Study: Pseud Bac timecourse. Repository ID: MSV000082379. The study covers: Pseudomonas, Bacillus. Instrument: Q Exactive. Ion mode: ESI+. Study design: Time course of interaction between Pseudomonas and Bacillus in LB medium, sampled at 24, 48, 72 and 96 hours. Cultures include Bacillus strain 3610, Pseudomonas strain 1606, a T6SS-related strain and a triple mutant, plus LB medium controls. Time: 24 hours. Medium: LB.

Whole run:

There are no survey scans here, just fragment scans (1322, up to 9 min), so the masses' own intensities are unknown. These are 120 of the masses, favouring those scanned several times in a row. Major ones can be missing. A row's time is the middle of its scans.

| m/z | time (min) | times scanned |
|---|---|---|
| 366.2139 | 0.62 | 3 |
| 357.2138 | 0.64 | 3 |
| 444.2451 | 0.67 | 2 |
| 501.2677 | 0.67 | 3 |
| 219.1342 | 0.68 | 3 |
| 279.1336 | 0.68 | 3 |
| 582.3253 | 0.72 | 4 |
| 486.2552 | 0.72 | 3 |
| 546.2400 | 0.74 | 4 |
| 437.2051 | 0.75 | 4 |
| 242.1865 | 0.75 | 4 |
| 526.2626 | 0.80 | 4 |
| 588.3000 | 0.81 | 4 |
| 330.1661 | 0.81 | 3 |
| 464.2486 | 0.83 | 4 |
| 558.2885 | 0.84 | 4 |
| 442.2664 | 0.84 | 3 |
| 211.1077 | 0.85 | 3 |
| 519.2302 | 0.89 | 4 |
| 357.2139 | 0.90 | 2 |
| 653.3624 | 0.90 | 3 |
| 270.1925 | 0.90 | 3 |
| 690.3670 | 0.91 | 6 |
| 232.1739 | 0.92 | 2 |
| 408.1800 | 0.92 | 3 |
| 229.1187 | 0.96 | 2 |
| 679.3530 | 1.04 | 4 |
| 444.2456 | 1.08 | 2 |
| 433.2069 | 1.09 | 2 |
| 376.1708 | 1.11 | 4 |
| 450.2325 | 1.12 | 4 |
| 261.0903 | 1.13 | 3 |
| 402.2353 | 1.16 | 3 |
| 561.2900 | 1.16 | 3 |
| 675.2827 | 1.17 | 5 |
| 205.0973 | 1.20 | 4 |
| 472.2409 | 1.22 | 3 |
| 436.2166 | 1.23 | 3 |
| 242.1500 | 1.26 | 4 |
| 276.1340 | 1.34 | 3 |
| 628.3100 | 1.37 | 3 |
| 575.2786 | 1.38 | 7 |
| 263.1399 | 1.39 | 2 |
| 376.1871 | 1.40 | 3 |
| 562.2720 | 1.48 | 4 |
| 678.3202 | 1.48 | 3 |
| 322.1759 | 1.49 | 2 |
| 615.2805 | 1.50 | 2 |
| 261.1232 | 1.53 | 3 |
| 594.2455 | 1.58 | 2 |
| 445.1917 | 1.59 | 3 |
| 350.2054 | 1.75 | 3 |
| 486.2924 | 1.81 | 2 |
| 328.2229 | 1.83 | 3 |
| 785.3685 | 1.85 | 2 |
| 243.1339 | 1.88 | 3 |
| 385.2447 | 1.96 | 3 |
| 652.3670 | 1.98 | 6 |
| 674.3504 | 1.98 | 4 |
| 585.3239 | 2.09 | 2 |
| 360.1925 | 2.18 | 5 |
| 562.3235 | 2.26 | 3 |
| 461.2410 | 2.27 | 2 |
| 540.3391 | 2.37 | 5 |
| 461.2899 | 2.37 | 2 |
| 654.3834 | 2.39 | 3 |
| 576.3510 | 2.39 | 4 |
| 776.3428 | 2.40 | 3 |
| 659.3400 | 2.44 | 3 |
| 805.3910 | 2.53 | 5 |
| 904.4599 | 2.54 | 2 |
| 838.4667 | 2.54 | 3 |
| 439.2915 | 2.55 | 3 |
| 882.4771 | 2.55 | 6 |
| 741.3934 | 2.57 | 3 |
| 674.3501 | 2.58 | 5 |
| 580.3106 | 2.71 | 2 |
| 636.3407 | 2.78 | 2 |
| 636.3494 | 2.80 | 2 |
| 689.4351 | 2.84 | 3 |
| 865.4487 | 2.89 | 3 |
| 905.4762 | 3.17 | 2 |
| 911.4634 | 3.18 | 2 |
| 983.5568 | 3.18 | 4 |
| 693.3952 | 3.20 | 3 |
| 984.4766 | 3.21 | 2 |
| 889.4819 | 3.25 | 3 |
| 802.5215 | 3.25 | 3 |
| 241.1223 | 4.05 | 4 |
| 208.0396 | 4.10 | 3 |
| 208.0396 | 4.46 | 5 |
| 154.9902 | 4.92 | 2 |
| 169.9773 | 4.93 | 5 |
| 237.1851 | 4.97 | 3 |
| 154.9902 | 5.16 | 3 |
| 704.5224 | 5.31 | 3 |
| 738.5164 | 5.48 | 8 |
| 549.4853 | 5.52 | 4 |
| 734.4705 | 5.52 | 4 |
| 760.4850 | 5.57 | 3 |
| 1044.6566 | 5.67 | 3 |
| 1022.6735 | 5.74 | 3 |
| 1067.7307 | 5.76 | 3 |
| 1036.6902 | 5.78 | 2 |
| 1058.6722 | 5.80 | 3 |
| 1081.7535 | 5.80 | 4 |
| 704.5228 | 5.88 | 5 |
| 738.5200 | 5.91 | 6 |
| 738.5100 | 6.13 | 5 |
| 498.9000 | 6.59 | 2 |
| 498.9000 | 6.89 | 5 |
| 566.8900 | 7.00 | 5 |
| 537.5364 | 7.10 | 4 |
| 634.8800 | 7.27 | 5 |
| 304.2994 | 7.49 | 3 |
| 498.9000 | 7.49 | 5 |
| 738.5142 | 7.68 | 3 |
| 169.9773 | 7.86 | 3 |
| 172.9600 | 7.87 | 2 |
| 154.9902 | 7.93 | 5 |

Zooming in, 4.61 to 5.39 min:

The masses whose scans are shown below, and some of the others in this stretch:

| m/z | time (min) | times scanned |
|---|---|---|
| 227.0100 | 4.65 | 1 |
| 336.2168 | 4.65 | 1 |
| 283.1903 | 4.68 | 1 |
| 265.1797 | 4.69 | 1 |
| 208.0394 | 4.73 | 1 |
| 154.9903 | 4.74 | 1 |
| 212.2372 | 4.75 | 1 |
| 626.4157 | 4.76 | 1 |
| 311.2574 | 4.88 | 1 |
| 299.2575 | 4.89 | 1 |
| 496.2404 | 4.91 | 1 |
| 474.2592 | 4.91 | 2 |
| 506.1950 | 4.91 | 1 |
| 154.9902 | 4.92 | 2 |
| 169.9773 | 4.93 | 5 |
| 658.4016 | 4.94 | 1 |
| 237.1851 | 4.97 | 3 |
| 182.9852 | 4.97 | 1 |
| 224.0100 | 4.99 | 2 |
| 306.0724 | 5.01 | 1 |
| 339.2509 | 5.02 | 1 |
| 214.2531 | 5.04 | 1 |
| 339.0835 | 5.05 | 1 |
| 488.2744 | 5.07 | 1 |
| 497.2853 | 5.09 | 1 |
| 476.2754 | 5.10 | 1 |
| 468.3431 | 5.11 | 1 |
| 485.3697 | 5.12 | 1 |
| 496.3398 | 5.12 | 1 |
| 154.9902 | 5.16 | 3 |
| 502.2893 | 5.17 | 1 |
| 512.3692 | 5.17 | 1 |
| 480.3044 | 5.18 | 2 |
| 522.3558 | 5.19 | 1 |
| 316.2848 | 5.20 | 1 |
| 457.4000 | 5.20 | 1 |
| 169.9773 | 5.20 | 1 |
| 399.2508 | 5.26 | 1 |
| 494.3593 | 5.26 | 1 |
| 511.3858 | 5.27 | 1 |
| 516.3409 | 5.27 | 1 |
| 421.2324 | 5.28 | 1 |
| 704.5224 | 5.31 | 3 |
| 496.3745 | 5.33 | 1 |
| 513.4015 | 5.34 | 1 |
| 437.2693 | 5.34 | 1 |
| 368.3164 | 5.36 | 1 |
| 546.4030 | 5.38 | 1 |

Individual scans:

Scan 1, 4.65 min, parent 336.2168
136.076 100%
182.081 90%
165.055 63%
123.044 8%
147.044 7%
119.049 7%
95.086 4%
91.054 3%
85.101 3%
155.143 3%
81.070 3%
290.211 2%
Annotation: C10:0 N-Acyl Tyrosine, C19H29NO4, [M+H]+, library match (level 2). SMILES CCCCCCCCCC(=O)NC(Cc1ccc(O)cc1)C(=O)O. Belongs to Organic acids and derivatives / Carboxylic acids and derivatives.
Peaks:
  m/z 290.211 C18H28NO2+ (CH2O2 lost)
  m/z 182.081 C9H12NO3+ (*NC(Cc1ccc(O)cc1)C(=O)O)
  m/z 165.055 C9H9O3+ (*C(Cc1ccc(O)cc1)C(=O)O)
  m/z 155.143 C10H19O+ (*C(=O)CCCCCCCCC)
  m/z 147.044 C9H7O2+
  m/z 136.076 C8H10NO+ tyrosine immonium
  m/z 123.044 C7H7O2+
  m/z 119.049 C8H7O+
  m/z 95.086 C7H11+
  m/z 91.054 C7H7+ benzyl/tropylium
  m/z 85.101 C6H13+ (*CCCCCC)
  m/z 81.070 C6H9+

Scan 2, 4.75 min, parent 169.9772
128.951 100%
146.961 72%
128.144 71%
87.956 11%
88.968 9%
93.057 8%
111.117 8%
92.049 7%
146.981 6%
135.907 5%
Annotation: Reads as inorganic or metal-containing ion. (p = 0.80)

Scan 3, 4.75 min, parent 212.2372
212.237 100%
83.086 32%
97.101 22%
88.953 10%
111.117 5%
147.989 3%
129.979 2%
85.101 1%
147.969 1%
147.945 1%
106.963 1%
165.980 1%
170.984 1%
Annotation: Composition C14H30N+; not identified further. (p = 1.00).
Peaks:
  m/z 212.237 C14H30N+ (precursor)
  m/z 111.117 C8H15+
  m/z 97.101 C7H13+
  m/z 85.101 C6H13+
  m/z 83.086 C6H11+

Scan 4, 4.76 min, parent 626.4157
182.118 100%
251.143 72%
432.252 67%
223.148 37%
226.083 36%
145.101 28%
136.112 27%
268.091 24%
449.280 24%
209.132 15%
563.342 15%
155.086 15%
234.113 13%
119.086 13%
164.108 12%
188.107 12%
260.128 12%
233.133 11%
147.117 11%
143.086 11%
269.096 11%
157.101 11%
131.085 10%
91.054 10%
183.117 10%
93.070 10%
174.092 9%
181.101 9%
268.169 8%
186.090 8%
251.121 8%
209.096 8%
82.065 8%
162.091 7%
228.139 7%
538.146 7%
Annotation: Ion formula probably C36H56N3O6+. (p = 0.81).
Peaks:
  m/z 449.280 C28H37N2O3+
  m/z 432.252 C25H36O6+•
  m/z 268.169 C18H22NO+
  m/z 260.128 C15H18NO3+
  m/z 251.143 C18H19O+
  m/z 234.113 C13H16NO3+
  m/z 233.133 C18H17+
  m/z 228.139 C15H18NO+
  m/z 226.083 C9H12N3O4+
  m/z 223.148 C17H19+
  m/z 209.132 C16H17+
  m/z 209.096 C15H13O+
  m/z 188.107 C12H14NO+
  m/z 183.117 C14H15+
  m/z 182.118 C10H16NO2+
  m/z 181.101 C14H13+
  m/z 174.092 C11H12NO+
  m/z 164.108 C10H14NO+
  m/z 162.091 C10H12NO+
  m/z 157.101 C12H13+
  m/z 155.086 C12H11+
  m/z 147.117 C11H15+
  m/z 145.101 C11H13+
  m/z 143.086 C11H11+
  m/z 136.112 C9H14N+
  m/z 131.085 C10H11+
  m/z 119.086 C9H11+
  m/z 93.070 C7H9+
  m/z 91.054 C7H7+
  m/z 82.065 C5H8N+

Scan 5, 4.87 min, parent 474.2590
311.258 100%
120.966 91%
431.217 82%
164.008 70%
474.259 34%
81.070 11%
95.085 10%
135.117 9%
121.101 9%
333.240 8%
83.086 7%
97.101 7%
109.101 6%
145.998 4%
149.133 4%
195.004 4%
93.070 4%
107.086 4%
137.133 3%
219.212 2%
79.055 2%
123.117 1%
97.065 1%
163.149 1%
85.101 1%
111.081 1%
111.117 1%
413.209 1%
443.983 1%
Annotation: Ion C21H42NNaO7P+, likely [M+Na]+ of C21H42NO7P; structure open. (p = 0.99). Likely class: Glycerophospholipids.
Peaks:
  m/z 474.259 C21H42NNaO7P+ (precursor)
  m/z 431.217 C19H37NaO7P+ (C2H5N lost)
  m/z 333.240 C19H34NaO3+
  m/z 311.258 C19H35O3+
  m/z 164.008 C2H8NNaO4P+
  m/z 149.133 C11H17+
  m/z 145.998 C2H6NNaO3P+
  m/z 135.117 C10H15+
  m/z 121.101 C9H13+
  m/z 109.101 C8H13+
  m/z 97.101 C7H13+
  m/z 95.085 C7H11+
  m/z 83.086 C6H11+
  m/z 81.070 C6H9+

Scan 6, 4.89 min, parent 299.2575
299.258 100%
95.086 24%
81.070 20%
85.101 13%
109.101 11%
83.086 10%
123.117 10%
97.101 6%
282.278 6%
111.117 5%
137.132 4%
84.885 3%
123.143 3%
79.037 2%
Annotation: A weak lead: MG 15:0, C18H36O4, [M+H-H2O]+. (p = 0.62).
Peaks:
  m/z 299.258 C18H35O3+ (precursor)
  m/z 137.132 C10H17+
  m/z 123.117 C9H15+
  m/z 111.117 C8H15+
  m/z 109.101 C8H13+
  m/z 97.101 C7H13+
  m/z 95.086 C7H11+
  m/z 85.101 C6H13+
  m/z 83.086 C6H11+
  m/z 81.070 C6H9+

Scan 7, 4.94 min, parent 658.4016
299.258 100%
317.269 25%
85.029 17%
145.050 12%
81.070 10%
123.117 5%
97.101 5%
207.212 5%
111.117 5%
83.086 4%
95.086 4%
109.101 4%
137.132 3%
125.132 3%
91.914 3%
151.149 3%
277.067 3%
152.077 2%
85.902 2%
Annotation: Ion formula probably C30H60NO14+.
Peaks:
  m/z 317.269 C18H37O4+
  m/z 299.258 C18H35O3+
  m/z 145.050 C6H9O4+
  m/z 123.117 C9H15+
  m/z 111.117 C8H15+
  m/z 97.101 C7H13+
  m/z 85.029 C4H5O2+
  m/z 81.070 C6H9+

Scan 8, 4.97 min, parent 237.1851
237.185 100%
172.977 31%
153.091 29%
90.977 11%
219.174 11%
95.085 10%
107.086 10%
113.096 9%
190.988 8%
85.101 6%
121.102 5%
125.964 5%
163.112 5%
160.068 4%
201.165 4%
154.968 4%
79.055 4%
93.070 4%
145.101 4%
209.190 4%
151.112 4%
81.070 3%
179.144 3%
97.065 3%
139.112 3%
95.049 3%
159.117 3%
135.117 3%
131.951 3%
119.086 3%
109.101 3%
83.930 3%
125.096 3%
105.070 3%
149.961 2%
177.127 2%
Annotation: Composition C15H25O2+; not identified further. (p = 1.00).
Peaks:
  m/z 237.185 C15H25O2+ (precursor)
  m/z 219.174 C15H23O+ (H2O lost)
  m/z 209.190 C14H25O+ (CO lost)
  m/z 201.165 C15H21+ (2 H2O lost)
  m/z 179.144 C12H19O+ (C3H6O lost)
  m/z 177.127 C12H17O+ (C3H8O lost)
  m/z 163.112 C11H15O+ (C4H10O lost)
  m/z 159.117 C12H15+
  m/z 153.091 C9H13O2+ (C6H12 lost)
  m/z 151.112 C10H15O+ (C5H10O lost)
  m/z 139.112 C9H15O+ (C6H10O lost)
  m/z 135.117 C10H15+
  m/z 125.096 C8H13O+
  m/z 121.102 C9H13+
  m/z 119.086 C9H11+
  m/z 113.096 C7H13O+
  m/z 109.101 C8H13+
  m/z 107.086 C8H11+
  m/z 105.070 C8H9+
  m/z 97.065 C6H9O+
  m/z 95.085 C7H11+
  m/z 95.049 C6H7O+
  m/z 93.070 C7H9+
  m/z 85.101 C6H13+
  m/z 81.070 C6H9+
  m/z 79.055 C6H7+

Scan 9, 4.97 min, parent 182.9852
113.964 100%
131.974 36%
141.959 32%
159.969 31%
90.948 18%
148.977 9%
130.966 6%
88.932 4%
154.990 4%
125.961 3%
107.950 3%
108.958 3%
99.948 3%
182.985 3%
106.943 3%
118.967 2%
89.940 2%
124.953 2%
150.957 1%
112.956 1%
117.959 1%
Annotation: Reads as inorganic or metal-containing ion. (p = 0.80)

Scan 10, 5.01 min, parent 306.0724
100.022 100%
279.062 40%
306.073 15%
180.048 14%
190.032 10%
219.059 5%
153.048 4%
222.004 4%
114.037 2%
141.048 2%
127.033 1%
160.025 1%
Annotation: Ion C14H16N3OS2+, likely [M+H]+ of C14H15N3OS2; structure open. (p = 0.74).
Peaks:
  m/z 306.073 C14H16N3OS2+ (precursor)
  m/z 279.062 C13H15N2OS2+ (HCN lost)
  m/z 219.059 C11H11N2OS+ (C3H5NS lost)
  m/z 190.032 C10H8NOS+
  m/z 180.048 C9H10NOS+
  m/z 153.048 C7H9N2S+
  m/z 100.022 C4H6NS+
Candidates for C14H15N3OS2 [M+H]+, with the chance of each:
  CN1C(C#N)CSC1C1CSC(c2ccccc2O)=N1 (in silico) (0.16)
  not listed (0.84)

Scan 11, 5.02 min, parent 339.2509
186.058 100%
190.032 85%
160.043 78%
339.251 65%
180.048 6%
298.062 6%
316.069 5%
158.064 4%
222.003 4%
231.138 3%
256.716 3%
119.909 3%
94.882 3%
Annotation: Ion formula probably C18H36NaO4+. Much of the strong signal is not assigned to this ion.

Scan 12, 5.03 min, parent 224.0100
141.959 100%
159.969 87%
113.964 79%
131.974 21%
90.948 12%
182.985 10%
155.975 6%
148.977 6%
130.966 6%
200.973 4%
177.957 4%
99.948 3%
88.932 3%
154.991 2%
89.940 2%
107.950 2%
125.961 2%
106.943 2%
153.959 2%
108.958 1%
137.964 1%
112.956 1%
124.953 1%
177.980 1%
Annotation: Reads as inorganic or metal-containing ion. (p = 0.80)

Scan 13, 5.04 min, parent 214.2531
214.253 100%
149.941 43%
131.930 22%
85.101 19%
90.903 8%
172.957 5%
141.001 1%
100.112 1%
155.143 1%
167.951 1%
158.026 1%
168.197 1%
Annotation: Ion formula probably C14H32N+.

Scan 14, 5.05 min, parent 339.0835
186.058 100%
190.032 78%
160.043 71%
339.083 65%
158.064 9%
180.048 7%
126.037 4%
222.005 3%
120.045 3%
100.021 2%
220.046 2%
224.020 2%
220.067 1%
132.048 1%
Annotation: Formula C15H18N2O3S2, ion [M+H]+. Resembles Pyochelin Methyl Ester (COC(=O)C1CSC(C2CSC(c3ccccc3O)=N2)N1C) but not peak for peak; possibly an isomer. Belongs to Organic acids and derivatives / Carboxylic acids and derivatives.
Peaks:
  m/z 339.083 C15H19N2O3S2+ (precursor)
  m/z 222.005 C10H8NOS2+
  m/z 190.032 C10H8NOS+
  m/z 186.058 C8H12NO2S+
  m/z 180.048 C9H10NOS+
  m/z 160.043 C6H10NO2S+
  m/z 158.064 C7H12NOS+
  m/z 132.048 C5H10NOS+
  m/z 126.037 C6H8NS+
  m/z 120.045 C7H6NO+
  m/z 100.021 C4H6NS+

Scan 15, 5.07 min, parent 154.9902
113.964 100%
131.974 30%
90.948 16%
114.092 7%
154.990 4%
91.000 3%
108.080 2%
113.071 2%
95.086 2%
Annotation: Reads as inorganic or metal-containing ion. (p = 0.80)

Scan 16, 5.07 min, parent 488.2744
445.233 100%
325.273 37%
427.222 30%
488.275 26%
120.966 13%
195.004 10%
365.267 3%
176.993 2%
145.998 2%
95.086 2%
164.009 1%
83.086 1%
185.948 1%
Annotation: Ion C22H44NNaO7P+, likely [M+Na]+ of C22H44NO7P; structure open. (p = 0.99).
Peaks:
  m/z 488.275 C22H44NNaO7P+ (precursor)
  m/z 445.233 C20H39NaO7P+ (C2H5N lost)
  m/z 427.222 C20H37NaO6P+ (C2H7NO lost)
  m/z 325.273 C20H37O3+
  m/z 195.004 C3H9NaO6P+

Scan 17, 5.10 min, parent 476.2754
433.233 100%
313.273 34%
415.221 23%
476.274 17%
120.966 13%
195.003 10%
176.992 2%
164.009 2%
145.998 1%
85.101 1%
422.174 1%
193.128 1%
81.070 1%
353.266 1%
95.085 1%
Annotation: [M+Na]+ of LPE 16:0, C21H44NO7P; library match, given at the level the spectrum supports. The spectrum gives chain length, not branching or attachment site. Compound class: lysophosphatidylethanolamine.
Peaks:
  m/z 476.274 C21H44NNaO7P+ (precursor)
  m/z 433.233 C19H39NaO7P+ (C2H5N lost)
  m/z 415.221 C19H37NaO6P+ (C2H7NO lost)
  m/z 353.266 C19H38NaO4+
  m/z 313.273 C19H37O3+
  m/z 195.003 C3H9NaO6P+
  m/z 176.992 C3H7NaO5P+
  m/z 164.009 C2H8NNaO4P+
  m/z 145.998 C2H6NNaO3P+
  m/z 95.085 C7H11+
  m/z 85.101 C6H13+

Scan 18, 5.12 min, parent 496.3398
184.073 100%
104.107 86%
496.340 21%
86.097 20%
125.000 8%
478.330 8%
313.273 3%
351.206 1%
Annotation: LPC 16:0, C24H50NO7P, [M+H]+; lysophosphatidylcholine by its class-specific fragments.
Peaks:
  m/z 496.340 C24H51NO7P+ (precursor)
  m/z 478.330 C24H49NO6P+ (H2O lost)
  m/z 184.073 C5H15NO4P+
  m/z 125.000 C2H6O4P+
  m/z 104.107 C5H14NO+
  m/z 86.097 C5H12N+

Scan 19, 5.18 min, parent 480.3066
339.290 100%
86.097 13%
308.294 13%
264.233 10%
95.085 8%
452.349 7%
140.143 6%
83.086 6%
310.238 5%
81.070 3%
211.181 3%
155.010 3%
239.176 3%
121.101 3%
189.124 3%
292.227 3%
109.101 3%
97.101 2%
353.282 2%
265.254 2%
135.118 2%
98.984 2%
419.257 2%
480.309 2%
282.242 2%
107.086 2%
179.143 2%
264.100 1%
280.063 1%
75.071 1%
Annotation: LPE 18:1, C23H46NO7P, [M+H]+; lysophosphatidylethanolamine by its class-specific fragments. Double-bond position and branching are not determined.
Peaks:
  m/z 480.309 C23H47NO7P+ (precursor)
  m/z 339.290 C21H39O3+
  m/z 310.238 C18H32NO3+
  m/z 308.294 C20H38NO+
  m/z 264.233 C17H30NO+
  m/z 140.143 C9H18N+
  m/z 95.085 C7H11+
  m/z 83.086 C6H11+

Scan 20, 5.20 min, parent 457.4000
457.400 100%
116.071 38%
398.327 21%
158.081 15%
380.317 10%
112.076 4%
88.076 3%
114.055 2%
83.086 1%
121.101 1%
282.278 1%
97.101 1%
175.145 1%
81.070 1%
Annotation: Composition C26H53N2O4+; not identified further. (p = 0.99).
Peaks:
  m/z 457.400 C26H53N2O4+ (precursor)
  m/z 398.327 C23H44NO4+ (C3H9N lost)
  m/z 380.317 C23H42NO3+
  m/z 158.081 C7H12NO3+
  m/z 116.071 C5H10NO2+
  m/z 114.055 C5H8NO2+
  m/z 112.076 C6H10NO+
  m/z 88.076 C4H10NO+

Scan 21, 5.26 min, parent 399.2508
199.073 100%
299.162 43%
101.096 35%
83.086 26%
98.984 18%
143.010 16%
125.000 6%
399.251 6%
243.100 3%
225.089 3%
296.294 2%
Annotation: C18H39O7P, seen as [M+H]+. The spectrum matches Tri(butoxyethyl)phosphate, CCCCOCCOP(=O)(OCCOCCCC)OCCOCCCC (MSI level 2).
Peaks:
  m/z 399.251 C18H40O7P+ (precursor)
  m/z 299.162 C12H28O6P+ (*OP(=O)(OCCOCCCC)OCCOCCCC)
  m/z 243.100 C8H20O6P+
  m/z 225.089 C8H18O5P+
  m/z 199.073 C6H16O5P+
  m/z 143.010 C2H8O5P+
  m/z 125.000 C2H6O4P+
  m/z 101.096 C6H13O+ (*CCOCCCC)
  m/z 98.984 H4O4P+
  m/z 83.086 C6H11+

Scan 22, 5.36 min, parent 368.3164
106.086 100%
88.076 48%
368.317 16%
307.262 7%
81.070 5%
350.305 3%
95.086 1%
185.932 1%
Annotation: Probably FA 18:2 amide of diethanolamine, C22H41NO3, as [M+H]+. (p = 0.70).
Peaks:
  m/z 368.317 C22H42NO3+ (precursor)
  m/z 106.086 C4H12NO2+
  m/z 88.076 C4H10NO+
  m/z 81.070 C6H9+

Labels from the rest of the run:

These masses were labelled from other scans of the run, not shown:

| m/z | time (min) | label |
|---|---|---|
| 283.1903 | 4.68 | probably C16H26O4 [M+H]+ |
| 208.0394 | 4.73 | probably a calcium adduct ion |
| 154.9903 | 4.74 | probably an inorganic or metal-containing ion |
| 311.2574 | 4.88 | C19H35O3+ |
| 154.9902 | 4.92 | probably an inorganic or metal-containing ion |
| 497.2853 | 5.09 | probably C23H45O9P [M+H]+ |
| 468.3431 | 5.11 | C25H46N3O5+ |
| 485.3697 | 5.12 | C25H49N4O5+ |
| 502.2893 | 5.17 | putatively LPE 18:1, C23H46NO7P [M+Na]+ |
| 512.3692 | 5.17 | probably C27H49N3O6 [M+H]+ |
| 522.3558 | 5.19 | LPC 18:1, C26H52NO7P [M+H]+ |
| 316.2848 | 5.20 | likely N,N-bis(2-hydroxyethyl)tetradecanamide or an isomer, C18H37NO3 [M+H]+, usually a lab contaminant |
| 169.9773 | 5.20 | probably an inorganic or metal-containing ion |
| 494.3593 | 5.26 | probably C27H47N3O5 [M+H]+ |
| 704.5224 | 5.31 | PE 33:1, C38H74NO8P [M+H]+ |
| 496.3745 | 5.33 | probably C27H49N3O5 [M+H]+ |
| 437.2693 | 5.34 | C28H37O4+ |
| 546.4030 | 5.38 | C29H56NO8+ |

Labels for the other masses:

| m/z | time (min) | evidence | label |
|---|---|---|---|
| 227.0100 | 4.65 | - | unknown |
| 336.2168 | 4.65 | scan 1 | putatively C10:0 N-Acyl Tyrosine, C19H29NO4 [M+H]+ |
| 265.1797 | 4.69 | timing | probably [M+H-H2O]+ of the molecule that gives 283.1903 (C16H26O4) |
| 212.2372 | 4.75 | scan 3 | C14H30N+ |
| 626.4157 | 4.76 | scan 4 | tentatively C36H56N3O6+ |
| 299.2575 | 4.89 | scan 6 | tentatively MG 15:0, C18H36O4 [M+H-H2O]+ |
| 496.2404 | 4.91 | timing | probably [M+2Na-H]+ of the molecule that gives 474.2592 (C21H42NO7P) |
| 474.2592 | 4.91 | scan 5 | probably C21H42NO7P [M+Na]+ |
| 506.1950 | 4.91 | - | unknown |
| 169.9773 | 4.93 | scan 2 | probably an inorganic or metal-containing ion |
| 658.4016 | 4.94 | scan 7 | tentatively C30H60NO14+ |
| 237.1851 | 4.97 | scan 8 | C15H25O2+ |
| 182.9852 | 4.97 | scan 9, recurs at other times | probably an inorganic or metal-containing ion (perhaps background, or a peak's tail) |
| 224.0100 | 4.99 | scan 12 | probably an inorganic or metal-containing ion |
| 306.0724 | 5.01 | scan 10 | probably C14H15N3OS2 [M+H]+ |
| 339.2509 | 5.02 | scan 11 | tentatively C18H36NaO4+ (the spectrum may be mixed) |
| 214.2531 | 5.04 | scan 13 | tentatively C14H32N+ |
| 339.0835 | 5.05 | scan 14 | tentatively Pyochelin Methyl Ester or an isomer, C15H18N2O3S2 [M+H]+ |
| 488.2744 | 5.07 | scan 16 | probably C22H44NO7P [M+Na]+ |
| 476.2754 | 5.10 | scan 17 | putatively LPE 16:0, C21H44NO7P [M+Na]+ |
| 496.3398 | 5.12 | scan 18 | LPC 16:0, C24H50NO7P [M+H]+ |
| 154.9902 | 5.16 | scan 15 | probably an inorganic or metal-containing ion |
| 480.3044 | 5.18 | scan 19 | LPE 18:1, C23H46NO7P [M+H]+ |
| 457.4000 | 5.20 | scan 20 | C26H53N2O4+ |
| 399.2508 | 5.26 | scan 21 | putatively Tri(butoxyethyl)phosphate, C18H39O7P [M+H]+, usually a lab contaminant |
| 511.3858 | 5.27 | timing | probably [M+NH4]+ of the molecule that gives 494.3593 (C27H47N3O5) |
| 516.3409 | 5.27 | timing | probably [M+Na]+ of the molecule that gives 494.3593 (C27H47N3O5) |
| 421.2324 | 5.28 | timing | probably [M+Na]+ of the molecule that gives 399.2508 (putatively Tri(butoxyethyl)phosphate), usually a lab contaminant |
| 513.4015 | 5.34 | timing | probably [M+NH4]+ of the molecule that gives 496.3745 (C27H49N3O5) |
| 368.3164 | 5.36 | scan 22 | likely FA 18:2 amide of diethanolamine, C22H41NO3 [M+H]+, usually a lab contaminant |

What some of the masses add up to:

- At 4.68 min, 2 masses probably come from one molecule, C16H26O4: 283.1903 [M+H]+ and 265.1797 [M+H-H2O]+.
- At 4.91 min, 2 masses probably come from one molecule, C21H42NO7P: 474.2592 [M+Na]+ and 496.2404 [M+2Na-H]+.
- At 5.26 min, 2 masses probably come from one molecule, putatively Tri(butoxyethyl)phosphate (C18H39O7P), usually a lab contaminant: 399.2508 [M+H]+ and 421.2324 [M+Na]+.
- At 5.26 min, 3 masses probably come from one molecule, C27H47N3O5: 494.3593 [M+H]+, 516.3409 [M+Na]+ and 511.3858 [M+NH4]+.
- At 5.33 min, 2 masses probably come from one molecule, C27H49N3O5: 496.3745 [M+H]+ and 513.4015 [M+NH4]+.